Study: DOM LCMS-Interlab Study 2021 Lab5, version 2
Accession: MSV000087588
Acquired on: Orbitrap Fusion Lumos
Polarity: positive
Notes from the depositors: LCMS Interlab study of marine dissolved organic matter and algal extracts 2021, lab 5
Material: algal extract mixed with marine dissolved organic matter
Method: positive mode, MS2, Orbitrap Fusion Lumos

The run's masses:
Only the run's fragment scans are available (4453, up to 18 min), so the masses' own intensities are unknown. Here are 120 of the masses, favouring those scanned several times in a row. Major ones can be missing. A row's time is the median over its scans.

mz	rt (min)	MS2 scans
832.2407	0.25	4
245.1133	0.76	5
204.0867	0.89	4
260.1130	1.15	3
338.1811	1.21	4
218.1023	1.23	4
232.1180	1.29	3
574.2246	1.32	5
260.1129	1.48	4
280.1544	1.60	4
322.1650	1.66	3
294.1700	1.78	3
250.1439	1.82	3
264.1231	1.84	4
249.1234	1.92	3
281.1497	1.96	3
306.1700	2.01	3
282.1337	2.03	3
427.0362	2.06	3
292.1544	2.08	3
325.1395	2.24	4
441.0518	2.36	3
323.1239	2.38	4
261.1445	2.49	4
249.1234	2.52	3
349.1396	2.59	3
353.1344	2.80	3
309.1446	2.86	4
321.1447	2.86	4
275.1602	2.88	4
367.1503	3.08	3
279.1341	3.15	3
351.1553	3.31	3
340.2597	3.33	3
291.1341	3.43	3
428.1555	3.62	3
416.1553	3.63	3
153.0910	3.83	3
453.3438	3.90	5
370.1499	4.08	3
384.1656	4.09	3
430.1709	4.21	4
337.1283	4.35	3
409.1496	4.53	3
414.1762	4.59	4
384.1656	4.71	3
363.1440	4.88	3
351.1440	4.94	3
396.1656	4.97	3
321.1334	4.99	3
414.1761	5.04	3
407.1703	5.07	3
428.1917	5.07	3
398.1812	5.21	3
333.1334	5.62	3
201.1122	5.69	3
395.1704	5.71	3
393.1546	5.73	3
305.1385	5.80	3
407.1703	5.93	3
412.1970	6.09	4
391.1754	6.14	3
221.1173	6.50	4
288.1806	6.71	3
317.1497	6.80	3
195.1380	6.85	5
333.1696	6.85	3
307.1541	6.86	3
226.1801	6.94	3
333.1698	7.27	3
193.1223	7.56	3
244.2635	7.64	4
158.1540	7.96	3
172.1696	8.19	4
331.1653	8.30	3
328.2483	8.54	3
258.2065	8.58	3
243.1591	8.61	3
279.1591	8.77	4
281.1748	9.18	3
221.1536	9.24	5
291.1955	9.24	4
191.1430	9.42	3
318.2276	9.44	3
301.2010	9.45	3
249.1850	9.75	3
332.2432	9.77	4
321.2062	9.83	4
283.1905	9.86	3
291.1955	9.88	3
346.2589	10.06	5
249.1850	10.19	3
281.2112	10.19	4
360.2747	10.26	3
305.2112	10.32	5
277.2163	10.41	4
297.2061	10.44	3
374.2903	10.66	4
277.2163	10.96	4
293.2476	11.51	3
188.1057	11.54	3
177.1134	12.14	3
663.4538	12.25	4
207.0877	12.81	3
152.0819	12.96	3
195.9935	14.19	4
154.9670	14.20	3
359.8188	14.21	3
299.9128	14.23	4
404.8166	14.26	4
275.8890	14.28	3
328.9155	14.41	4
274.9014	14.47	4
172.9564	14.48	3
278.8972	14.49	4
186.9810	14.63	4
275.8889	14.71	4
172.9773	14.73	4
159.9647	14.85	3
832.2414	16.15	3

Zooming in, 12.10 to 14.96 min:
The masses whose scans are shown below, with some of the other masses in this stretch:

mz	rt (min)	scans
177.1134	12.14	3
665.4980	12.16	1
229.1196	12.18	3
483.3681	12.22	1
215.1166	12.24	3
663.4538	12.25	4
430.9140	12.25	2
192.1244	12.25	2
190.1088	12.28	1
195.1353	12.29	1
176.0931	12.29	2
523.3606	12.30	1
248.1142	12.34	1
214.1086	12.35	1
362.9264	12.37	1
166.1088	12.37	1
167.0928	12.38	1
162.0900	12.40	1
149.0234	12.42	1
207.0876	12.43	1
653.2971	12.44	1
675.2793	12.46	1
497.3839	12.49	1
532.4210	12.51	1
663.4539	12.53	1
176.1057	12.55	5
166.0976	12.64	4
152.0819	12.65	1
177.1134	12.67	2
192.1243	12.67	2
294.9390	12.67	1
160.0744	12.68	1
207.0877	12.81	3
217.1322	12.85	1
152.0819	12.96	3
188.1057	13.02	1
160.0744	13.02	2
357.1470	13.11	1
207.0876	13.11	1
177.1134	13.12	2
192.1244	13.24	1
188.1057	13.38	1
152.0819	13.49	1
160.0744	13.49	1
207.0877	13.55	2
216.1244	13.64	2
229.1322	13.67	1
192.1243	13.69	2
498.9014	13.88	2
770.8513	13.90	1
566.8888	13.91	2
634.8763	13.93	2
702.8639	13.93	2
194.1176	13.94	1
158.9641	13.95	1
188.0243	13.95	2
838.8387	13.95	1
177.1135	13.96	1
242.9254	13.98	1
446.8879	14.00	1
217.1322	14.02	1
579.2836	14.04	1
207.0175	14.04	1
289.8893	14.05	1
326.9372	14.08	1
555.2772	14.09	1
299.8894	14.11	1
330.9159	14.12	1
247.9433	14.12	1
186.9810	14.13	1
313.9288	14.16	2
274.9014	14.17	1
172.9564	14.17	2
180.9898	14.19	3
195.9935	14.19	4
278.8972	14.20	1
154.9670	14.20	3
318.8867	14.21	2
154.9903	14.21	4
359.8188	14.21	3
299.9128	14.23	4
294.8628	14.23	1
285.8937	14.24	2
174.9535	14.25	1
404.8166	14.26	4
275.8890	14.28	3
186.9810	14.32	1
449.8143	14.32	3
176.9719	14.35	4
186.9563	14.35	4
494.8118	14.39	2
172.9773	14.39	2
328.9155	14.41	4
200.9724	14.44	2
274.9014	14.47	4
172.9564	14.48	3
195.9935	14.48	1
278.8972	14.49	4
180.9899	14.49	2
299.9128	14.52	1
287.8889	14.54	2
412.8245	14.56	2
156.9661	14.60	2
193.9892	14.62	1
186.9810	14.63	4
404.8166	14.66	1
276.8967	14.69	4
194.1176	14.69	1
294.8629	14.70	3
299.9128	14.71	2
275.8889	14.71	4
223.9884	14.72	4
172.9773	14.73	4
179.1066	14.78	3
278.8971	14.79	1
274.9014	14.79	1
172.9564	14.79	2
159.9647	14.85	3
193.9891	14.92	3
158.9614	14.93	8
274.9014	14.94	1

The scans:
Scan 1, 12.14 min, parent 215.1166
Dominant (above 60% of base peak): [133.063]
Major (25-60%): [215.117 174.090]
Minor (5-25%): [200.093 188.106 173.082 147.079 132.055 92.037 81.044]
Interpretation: Neutral losses: HCN to 188.106. Fragments with one fitting formula: 173.082 C9H9N4+, 81.044 C4H5N2+.

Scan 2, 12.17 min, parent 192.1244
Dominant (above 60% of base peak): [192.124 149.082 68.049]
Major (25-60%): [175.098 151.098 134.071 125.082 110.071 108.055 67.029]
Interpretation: The ion is C9H14N5+.

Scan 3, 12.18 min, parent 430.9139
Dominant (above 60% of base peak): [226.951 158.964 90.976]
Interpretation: Reads as salt cluster ion.

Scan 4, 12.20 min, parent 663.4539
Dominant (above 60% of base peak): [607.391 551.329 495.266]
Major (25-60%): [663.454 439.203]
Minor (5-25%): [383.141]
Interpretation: Putatively Tris(2,4-di-tert-butylphenyl)phosphate (C42H63O4P, [M+H]+): CC(C)(C)c1ccc(OP(=O)(Oc2ccc(C(C)(C)C)cc2C(C)(C)C)Oc2ccc(C(C)(C)C)cc2C(C)(C)C)c(C(C)(C)C)c1. Belongs to Organic acids and derivatives > Organic phosphoric acids and derivatives.

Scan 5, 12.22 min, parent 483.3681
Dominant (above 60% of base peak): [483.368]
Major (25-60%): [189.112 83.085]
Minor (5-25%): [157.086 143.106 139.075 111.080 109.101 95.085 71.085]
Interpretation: Best ion formula, uncertain: C28H51O6+.

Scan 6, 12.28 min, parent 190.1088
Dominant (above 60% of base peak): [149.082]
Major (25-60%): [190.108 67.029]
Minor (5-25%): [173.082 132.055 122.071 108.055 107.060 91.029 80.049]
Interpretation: Peaks explained: 173.082 C9H9N4+, 149.082 C7H9N4+, 132.055 C7H6N3+, 67.029 C3H3N2+. The ion is C9H12N5+.

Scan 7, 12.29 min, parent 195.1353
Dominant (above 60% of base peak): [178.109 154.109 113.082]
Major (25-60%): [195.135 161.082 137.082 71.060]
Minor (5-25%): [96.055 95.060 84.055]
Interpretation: The ion is C8H15N6+.

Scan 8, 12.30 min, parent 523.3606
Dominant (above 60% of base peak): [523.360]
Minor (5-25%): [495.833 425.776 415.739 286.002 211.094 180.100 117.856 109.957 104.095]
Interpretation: Best ion formula, uncertain: C28H52NaO7+. Another ion of the same compound would help confirm this.

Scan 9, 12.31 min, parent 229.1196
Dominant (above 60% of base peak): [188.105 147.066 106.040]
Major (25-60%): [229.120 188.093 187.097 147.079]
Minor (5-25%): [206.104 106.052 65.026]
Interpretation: Assigned ions: 188.093 C9H10N5+, 187.097 C10H11N4+, 147.066 C7H7N4+, 106.040 C5H4N3+. Best ion formula, uncertain: C11H13N6+.

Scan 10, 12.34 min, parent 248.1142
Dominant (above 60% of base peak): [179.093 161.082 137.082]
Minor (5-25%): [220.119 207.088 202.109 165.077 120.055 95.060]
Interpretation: Fragments: 161.082 C8H9N4+, 137.082 C6H9N4+. Best ion formula, uncertain: C11H14N5O2+.

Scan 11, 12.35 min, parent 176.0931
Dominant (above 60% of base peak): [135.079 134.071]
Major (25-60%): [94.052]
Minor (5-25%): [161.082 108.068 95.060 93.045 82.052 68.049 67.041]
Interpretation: The ion is C8H10N5+.

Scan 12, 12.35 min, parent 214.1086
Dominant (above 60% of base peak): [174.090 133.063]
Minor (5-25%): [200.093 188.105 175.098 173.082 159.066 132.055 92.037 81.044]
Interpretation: The ion is C11H12N5+.

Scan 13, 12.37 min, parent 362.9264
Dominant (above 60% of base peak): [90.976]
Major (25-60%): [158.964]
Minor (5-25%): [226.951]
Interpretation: Reads as salt cluster ion.

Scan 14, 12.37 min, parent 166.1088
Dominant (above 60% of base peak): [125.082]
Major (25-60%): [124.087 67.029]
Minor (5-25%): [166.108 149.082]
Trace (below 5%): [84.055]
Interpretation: The ion is C7H12N5+.

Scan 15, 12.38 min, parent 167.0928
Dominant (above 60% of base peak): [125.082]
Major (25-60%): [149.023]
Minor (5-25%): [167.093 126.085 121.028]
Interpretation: Likely formula C7H10N4O ([M+H]+, ion C7H11N4O+). Class: Organonitrogen compounds.
Candidates for C7H10N4O [M+H]+, with the chance of each:
CC(=O)Nc1nc(C)nc(C)n1 (in silico) 0.13
CC(=O)Nc1nnc(C)c(C)n1 (in silico) 0.08
something else 0.79

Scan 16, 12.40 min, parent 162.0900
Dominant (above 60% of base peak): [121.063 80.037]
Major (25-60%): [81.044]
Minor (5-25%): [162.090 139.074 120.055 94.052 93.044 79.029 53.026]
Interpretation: Fragments with one fitting formula: 120.055 C6H6N3+, 93.044 C5H5N2+.

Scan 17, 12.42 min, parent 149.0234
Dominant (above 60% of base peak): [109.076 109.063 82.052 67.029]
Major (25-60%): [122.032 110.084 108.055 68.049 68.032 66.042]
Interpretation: Best ion formula, uncertain: C8H5O3+. This scan alone may not settle the call. Some main peaks are unassigned, so the spectrum may be mixed.

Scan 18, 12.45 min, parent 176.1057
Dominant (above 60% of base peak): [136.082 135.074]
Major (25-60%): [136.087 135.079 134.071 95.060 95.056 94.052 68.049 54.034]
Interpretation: Fragments with one fitting formula: 136.087 C7H10N3+, 134.071 C7H8N3+, 68.049 C4H6N+, 54.034 C3H4N+.

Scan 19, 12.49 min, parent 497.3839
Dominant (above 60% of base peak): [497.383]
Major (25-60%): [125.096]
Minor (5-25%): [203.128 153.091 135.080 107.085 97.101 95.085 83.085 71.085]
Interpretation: Best ion formula, uncertain: C29H53O6+.

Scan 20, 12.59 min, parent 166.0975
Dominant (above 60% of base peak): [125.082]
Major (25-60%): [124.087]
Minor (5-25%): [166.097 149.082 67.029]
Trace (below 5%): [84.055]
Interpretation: Best ion formula, uncertain: C8H12N3O+. This spectrum alone may not be enough to confirm it.

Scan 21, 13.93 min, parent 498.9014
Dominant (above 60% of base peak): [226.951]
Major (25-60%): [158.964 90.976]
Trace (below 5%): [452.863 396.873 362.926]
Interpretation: Reads as salt cluster ion.

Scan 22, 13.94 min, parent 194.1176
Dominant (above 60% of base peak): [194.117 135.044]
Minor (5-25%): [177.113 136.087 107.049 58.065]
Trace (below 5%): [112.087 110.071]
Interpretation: Likely formula C11H15NO2 ([M+H]+, ion C11H16NO2+). This scan alone may not settle the call.

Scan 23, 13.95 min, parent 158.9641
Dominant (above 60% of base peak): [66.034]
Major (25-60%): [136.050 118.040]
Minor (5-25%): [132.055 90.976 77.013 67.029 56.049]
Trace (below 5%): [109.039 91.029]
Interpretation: No confident match or formula.

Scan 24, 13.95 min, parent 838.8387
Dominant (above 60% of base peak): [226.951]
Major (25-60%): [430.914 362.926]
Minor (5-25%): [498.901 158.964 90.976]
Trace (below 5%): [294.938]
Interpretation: Reads as salt cluster ion.

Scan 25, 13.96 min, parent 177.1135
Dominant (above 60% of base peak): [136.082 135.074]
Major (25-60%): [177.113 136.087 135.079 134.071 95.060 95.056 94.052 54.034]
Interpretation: Fragments: 136.087 C7H10N3+, 134.071 C7H8N3+, 95.060 C5H7N2+, 54.034 C3H4N+. Best ion formula, uncertain: C9H13N4+.

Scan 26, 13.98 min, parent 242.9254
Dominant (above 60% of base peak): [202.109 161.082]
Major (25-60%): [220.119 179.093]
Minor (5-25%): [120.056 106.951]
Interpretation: Unknown.

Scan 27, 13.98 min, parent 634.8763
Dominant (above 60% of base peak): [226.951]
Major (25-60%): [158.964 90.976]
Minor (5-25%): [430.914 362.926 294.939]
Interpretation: Reads as salt cluster ion.

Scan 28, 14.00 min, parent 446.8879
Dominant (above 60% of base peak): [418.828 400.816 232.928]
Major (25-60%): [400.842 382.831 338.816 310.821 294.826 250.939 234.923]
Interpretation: Reads as inorganic or metal-containing ion.

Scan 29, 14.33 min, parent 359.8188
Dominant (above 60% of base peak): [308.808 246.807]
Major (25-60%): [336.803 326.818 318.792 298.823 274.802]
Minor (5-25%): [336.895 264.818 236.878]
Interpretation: Reads as inorganic or metal-containing ion.

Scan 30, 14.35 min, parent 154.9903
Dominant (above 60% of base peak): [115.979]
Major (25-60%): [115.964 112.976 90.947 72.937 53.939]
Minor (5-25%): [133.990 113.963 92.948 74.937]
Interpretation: Reads as inorganic or metal-containing ion.

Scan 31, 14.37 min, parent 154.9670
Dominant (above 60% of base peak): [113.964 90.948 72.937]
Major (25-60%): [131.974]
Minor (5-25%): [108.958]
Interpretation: Reads as inorganic or metal-containing ion.

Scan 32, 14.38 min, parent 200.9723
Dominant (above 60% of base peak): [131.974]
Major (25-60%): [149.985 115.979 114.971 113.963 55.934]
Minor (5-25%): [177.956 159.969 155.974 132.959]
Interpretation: Reads as inorganic or metal-containing ion.

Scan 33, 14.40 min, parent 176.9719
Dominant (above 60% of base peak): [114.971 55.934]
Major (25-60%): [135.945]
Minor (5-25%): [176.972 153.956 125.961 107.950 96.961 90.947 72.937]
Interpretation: Reads as inorganic or metal-containing ion.

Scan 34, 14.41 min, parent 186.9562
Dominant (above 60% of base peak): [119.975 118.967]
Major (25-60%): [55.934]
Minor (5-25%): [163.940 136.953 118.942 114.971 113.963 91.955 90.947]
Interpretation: Reads as inorganic or metal-containing ion.

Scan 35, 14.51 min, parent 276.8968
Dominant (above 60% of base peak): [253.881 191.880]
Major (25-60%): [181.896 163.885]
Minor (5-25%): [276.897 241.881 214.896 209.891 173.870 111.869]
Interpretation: Reads as inorganic or metal-containing ion.

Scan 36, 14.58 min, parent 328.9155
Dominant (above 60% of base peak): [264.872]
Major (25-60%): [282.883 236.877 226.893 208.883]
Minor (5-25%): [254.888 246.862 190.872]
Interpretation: Reads as inorganic or metal-containing ion.

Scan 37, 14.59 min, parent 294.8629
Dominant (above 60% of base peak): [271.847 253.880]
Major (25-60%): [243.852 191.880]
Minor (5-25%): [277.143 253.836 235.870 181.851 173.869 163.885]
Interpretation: Reads as inorganic or metal-containing ion.

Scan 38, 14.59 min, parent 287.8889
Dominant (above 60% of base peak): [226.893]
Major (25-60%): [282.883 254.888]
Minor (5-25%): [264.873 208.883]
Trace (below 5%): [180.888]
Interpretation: Reads as inorganic or metal-containing ion.

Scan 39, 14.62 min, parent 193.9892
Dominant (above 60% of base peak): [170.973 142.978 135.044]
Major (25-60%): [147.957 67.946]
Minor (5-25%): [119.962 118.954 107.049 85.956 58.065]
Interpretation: Not annotated.

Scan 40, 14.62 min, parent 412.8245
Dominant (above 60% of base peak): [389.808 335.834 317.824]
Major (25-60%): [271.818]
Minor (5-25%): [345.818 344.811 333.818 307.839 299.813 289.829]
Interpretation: Reads as inorganic or metal-containing ion.

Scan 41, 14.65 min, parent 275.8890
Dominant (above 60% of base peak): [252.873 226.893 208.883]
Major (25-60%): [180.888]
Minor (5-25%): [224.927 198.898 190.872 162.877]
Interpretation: Reads as inorganic or metal-containing ion.

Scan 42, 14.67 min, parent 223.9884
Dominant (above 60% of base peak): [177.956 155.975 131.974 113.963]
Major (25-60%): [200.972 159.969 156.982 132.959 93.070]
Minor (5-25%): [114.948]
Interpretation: Reads as inorganic or metal-containing ion.

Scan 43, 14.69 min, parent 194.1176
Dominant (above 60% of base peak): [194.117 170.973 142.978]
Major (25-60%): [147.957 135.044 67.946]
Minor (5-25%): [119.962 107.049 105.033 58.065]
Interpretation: Likely formula C11H15NO2 ([M+H]+, ion C11H16NO2+). Some main peaks are unassigned, so the spectrum may be mixed.

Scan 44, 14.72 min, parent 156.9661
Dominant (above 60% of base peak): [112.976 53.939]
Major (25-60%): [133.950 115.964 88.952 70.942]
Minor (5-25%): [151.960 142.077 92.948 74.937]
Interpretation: Reads as inorganic or metal-containing ion. This scan alone may not settle the call.

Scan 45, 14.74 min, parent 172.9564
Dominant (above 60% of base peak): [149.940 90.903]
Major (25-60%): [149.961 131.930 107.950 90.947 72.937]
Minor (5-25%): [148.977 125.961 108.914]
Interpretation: Reads as inorganic or metal-containing ion.

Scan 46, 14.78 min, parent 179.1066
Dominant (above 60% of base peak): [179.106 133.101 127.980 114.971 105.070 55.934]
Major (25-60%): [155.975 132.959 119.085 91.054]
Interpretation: The ion is C11H15O2+.

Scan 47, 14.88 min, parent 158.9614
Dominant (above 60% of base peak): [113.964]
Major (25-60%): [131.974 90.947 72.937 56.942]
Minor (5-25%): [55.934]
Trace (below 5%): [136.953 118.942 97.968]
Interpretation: Reads as salt cluster ion.

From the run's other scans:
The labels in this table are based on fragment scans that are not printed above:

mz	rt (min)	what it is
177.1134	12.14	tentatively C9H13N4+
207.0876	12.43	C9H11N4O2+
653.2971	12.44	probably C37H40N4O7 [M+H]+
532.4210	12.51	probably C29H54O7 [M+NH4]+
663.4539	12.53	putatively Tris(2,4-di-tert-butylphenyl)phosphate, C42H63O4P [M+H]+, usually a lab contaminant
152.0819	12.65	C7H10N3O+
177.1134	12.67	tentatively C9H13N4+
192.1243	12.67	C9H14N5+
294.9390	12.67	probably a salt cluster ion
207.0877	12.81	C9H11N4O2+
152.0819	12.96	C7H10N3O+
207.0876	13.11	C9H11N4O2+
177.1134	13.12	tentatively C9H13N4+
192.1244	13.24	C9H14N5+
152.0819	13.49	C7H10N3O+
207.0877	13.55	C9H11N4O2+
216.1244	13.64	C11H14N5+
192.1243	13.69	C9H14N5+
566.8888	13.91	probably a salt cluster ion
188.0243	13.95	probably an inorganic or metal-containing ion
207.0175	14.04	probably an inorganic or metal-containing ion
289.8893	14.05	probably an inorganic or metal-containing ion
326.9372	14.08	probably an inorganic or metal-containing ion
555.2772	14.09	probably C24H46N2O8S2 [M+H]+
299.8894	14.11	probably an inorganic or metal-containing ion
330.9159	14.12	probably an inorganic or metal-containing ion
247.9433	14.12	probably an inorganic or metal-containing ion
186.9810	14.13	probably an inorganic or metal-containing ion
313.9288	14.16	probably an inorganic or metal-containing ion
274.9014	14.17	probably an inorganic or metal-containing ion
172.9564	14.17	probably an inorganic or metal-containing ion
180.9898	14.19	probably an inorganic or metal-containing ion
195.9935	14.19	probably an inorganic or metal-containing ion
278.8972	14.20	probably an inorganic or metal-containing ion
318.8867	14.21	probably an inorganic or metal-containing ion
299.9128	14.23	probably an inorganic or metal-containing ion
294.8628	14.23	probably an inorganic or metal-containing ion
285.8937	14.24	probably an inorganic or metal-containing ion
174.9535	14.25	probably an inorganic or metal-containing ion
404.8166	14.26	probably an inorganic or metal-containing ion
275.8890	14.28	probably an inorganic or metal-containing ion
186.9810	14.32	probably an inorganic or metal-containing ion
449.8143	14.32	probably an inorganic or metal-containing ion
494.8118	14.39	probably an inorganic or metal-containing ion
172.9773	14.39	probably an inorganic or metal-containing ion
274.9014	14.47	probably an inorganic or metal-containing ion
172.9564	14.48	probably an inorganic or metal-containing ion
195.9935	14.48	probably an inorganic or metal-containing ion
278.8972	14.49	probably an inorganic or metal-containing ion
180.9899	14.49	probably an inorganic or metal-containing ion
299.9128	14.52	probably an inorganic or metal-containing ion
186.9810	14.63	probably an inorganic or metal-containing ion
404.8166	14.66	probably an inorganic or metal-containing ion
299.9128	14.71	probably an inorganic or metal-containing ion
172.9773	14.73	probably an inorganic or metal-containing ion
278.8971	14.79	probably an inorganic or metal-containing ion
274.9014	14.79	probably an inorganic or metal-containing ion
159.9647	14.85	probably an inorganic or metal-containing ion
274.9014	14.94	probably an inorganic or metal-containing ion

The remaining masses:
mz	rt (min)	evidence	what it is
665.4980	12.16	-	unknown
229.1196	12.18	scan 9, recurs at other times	tentatively C11H13N6+ (perhaps background, or a peak's tail)
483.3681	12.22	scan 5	tentatively C28H51O6+
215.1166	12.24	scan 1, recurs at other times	unknown (perhaps background, or a peak's tail)
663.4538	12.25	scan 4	putatively Tris(2,4-di-tert-butylphenyl)phosphate, C42H63O4P [M+H]+, usually a lab contaminant
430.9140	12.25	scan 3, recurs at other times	probably a salt cluster ion (perhaps background, or a peak's tail)
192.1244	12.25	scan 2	C9H14N5+
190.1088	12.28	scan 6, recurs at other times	C9H12N5+ (perhaps background, or a peak's tail)
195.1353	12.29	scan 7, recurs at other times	C8H15N6+ (perhaps background, or a peak's tail)
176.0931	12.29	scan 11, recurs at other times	C8H10N5+ (perhaps background, or a peak's tail)
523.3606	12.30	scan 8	tentatively C28H52NaO7+
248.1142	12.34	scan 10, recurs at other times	tentatively C11H14N5O2+ (perhaps background, or a peak's tail)
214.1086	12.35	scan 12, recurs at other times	C11H12N5+ (perhaps background, or a peak's tail)
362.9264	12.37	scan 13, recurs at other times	probably a salt cluster ion (perhaps background, or a peak's tail)
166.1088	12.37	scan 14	C7H12N5+
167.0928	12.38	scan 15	probably C7H10N4O [M+H]+
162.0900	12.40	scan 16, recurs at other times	unknown (perhaps background, or a peak's tail)
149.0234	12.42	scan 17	tentatively C8H5O3+ (the spectrum may be mixed)
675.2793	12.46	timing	probably [M+Na]+ of the molecule that gives 653.2971 (C37H40N4O7)
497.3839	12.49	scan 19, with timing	probably [M+H-H2O]+ of the molecule that gives 532.4210 (C29H54O7)
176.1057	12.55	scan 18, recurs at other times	unknown (perhaps background, or a peak's tail)
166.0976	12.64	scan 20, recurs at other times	tentatively C8H12N3O+ (perhaps background, or a peak's tail)
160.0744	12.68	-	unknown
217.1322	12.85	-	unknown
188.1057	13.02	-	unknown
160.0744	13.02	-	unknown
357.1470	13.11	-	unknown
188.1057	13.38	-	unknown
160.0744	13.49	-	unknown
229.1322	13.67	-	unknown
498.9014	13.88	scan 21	probably a salt cluster ion
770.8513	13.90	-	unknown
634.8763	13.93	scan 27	probably a salt cluster ion
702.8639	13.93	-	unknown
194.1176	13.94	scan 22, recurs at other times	probably C11H15NO2 [M+H]+ (perhaps background, or a peak's tail)
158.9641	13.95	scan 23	unknown
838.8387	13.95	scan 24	probably a salt cluster ion
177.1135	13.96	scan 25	tentatively C9H13N4+
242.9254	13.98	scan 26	unknown
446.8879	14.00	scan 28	probably an inorganic or metal-containing ion
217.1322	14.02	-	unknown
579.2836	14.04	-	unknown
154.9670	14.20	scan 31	probably an inorganic or metal-containing ion
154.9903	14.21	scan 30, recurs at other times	probably an inorganic or metal-containing ion (perhaps background, or a peak's tail)
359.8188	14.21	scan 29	probably an inorganic or metal-containing ion
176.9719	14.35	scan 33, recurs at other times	probably an inorganic or metal-containing ion (perhaps background, or a peak's tail)
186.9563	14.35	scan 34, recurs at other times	probably an inorganic or metal-containing ion (perhaps background, or a peak's tail)
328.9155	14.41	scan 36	probably an inorganic or metal-containing ion
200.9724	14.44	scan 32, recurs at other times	probably an inorganic or metal-containing ion (perhaps background, or a peak's tail)
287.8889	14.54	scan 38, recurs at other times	probably an inorganic or metal-containing ion (perhaps background, or a peak's tail)
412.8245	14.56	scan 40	probably an inorganic or metal-containing ion
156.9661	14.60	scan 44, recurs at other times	probably an inorganic or metal-containing ion (perhaps background, or a peak's tail)
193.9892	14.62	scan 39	unknown
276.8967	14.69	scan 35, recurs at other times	probably an inorganic or metal-containing ion (perhaps background, or a peak's tail)
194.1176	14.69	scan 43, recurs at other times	probably C11H15NO2 [M+H]+ (the spectrum may be mixed) (perhaps background, or a peak's tail)
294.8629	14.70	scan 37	probably an inorganic or metal-containing ion
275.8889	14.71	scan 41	probably an inorganic or metal-containing ion
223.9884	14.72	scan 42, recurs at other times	probably an inorganic or metal-containing ion (perhaps background, or a peak's tail)
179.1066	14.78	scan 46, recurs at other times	C11H15O2+ (perhaps background, or a peak's tail)
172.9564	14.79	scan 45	probably an inorganic or metal-containing ion
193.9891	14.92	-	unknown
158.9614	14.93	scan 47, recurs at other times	probably a salt cluster ion (perhaps background, or a peak's tail)

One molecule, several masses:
- At 12.44 min, 2 masses probably come from one molecule, C37H40N4O7: 653.2971 [M+H]+ and 675.2793 [M+Na]+.
- At 12.51 min, 2 masses probably come from one molecule, C29H54O7: 532.4210 [M+NH4]+ and 497.3839 [M+H-H2O]+.